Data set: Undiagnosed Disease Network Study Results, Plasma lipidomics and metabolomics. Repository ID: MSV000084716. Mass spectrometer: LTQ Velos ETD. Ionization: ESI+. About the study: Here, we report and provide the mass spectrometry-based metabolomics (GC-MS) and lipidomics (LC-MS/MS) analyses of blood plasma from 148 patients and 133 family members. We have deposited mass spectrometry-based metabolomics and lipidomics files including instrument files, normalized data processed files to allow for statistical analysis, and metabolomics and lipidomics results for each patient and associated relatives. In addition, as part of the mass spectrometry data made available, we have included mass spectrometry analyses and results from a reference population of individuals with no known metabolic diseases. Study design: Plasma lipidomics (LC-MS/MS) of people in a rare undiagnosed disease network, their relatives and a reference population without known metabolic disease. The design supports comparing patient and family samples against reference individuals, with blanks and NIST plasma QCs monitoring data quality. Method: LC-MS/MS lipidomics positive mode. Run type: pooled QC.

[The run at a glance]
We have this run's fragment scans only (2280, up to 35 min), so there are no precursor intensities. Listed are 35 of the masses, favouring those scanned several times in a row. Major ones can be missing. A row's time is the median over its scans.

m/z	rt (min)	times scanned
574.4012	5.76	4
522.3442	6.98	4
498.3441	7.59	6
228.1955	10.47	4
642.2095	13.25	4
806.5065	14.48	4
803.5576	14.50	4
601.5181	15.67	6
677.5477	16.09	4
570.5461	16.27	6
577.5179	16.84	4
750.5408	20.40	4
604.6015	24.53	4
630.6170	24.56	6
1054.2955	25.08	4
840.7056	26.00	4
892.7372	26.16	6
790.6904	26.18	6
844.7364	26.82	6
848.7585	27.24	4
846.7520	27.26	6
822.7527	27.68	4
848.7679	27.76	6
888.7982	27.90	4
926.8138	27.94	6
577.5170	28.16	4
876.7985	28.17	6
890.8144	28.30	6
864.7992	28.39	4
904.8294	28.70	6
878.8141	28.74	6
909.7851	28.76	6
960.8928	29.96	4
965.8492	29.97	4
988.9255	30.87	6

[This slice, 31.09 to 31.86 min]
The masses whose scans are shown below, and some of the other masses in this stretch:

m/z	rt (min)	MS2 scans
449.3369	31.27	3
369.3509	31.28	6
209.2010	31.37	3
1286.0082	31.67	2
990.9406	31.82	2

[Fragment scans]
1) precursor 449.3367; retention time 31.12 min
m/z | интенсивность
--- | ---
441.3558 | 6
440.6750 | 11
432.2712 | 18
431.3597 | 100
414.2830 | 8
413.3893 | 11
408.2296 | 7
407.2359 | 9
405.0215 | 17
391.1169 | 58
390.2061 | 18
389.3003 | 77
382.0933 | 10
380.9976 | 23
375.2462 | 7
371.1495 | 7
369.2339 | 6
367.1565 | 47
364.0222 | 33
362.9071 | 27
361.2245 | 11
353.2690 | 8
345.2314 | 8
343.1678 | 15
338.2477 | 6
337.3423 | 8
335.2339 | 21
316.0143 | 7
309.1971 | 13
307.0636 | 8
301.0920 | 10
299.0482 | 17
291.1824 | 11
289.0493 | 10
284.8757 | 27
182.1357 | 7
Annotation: Ion formula probably C26H45N2O4+. A better scan would help confirm this. Some main peaks are unassigned, so the spectrum may be mixed.

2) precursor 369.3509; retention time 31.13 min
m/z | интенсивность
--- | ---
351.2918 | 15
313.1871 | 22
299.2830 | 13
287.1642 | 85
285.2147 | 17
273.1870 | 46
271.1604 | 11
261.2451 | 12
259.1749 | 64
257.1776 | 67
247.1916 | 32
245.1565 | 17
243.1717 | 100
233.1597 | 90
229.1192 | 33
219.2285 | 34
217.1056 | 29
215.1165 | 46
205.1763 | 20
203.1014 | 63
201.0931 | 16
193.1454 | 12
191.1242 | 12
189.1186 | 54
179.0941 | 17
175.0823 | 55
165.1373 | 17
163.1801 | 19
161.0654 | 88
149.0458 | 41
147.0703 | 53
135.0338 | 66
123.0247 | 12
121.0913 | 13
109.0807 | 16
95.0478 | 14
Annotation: Ion formula C27H45+; adduct and structure open. A better scan would help confirm this. Some main peaks are unassigned, so the spectrum may be mixed.

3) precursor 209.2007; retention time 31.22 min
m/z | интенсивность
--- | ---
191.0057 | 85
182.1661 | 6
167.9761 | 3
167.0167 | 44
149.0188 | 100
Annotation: Reads as siloxane background ion. A better scan would help confirm this. Confidence 0.76.

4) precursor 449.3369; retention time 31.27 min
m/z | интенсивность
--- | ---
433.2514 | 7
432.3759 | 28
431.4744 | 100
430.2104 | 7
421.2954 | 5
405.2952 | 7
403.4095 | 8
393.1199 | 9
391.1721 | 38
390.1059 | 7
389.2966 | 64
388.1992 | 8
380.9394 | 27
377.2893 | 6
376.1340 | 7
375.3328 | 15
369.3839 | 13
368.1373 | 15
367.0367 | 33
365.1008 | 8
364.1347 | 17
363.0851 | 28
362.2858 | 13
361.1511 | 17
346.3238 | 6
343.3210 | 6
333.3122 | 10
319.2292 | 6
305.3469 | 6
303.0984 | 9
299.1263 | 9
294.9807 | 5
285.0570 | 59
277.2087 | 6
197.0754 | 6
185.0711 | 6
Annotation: Ion formula probably C26H45N2O4+. A better scan would help confirm this. Some main peaks are unassigned, so the spectrum may be mixed.

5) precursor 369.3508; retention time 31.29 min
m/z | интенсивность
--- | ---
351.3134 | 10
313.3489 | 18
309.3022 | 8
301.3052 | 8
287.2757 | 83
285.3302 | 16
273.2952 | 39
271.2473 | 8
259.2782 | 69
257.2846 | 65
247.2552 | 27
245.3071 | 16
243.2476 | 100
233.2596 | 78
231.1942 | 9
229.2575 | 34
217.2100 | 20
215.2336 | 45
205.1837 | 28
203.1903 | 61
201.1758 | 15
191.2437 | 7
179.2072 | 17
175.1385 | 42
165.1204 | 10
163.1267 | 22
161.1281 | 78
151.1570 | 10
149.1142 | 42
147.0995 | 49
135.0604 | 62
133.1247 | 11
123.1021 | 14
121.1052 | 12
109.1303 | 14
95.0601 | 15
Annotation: Ion formula probably C27H45+. A better scan would help confirm this. Some main peaks are unassigned, so the spectrum may be mixed.

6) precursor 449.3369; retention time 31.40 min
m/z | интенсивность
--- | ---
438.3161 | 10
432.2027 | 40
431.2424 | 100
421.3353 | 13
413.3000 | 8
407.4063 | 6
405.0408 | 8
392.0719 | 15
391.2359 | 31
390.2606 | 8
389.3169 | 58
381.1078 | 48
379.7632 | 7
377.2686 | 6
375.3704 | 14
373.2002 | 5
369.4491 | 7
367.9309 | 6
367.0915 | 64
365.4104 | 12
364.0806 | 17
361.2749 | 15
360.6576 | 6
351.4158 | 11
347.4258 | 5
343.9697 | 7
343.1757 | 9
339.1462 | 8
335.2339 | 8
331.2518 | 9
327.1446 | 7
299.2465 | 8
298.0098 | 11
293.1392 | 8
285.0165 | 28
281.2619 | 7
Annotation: Ion formula probably C26H45N2O4+. A better scan would help confirm this. Some main peaks are unassigned, so the spectrum may be mixed.

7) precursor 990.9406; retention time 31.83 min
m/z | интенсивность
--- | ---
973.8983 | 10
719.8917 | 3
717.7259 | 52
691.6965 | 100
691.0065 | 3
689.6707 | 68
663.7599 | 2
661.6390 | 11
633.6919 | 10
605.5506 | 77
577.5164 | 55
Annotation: Ion formula probably C63H124NO6+.
Assigned peaks:
691.6965 = C46H91O3+
633.6919 = C44H89O+
605.5506 = C39H73O4+
577.5164 = C37H69O4+

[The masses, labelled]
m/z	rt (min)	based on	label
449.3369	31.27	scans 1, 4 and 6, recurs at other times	tentatively C26H45N2O4+ (the spectrum may be mixed) (perhaps background, or a peak's tail)
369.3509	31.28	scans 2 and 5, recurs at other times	probably C27H45+ (the spectrum may be mixed) (perhaps background, or a peak's tail)
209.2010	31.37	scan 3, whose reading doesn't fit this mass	unassigned
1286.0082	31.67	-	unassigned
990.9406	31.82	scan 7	tentatively C63H124NO6+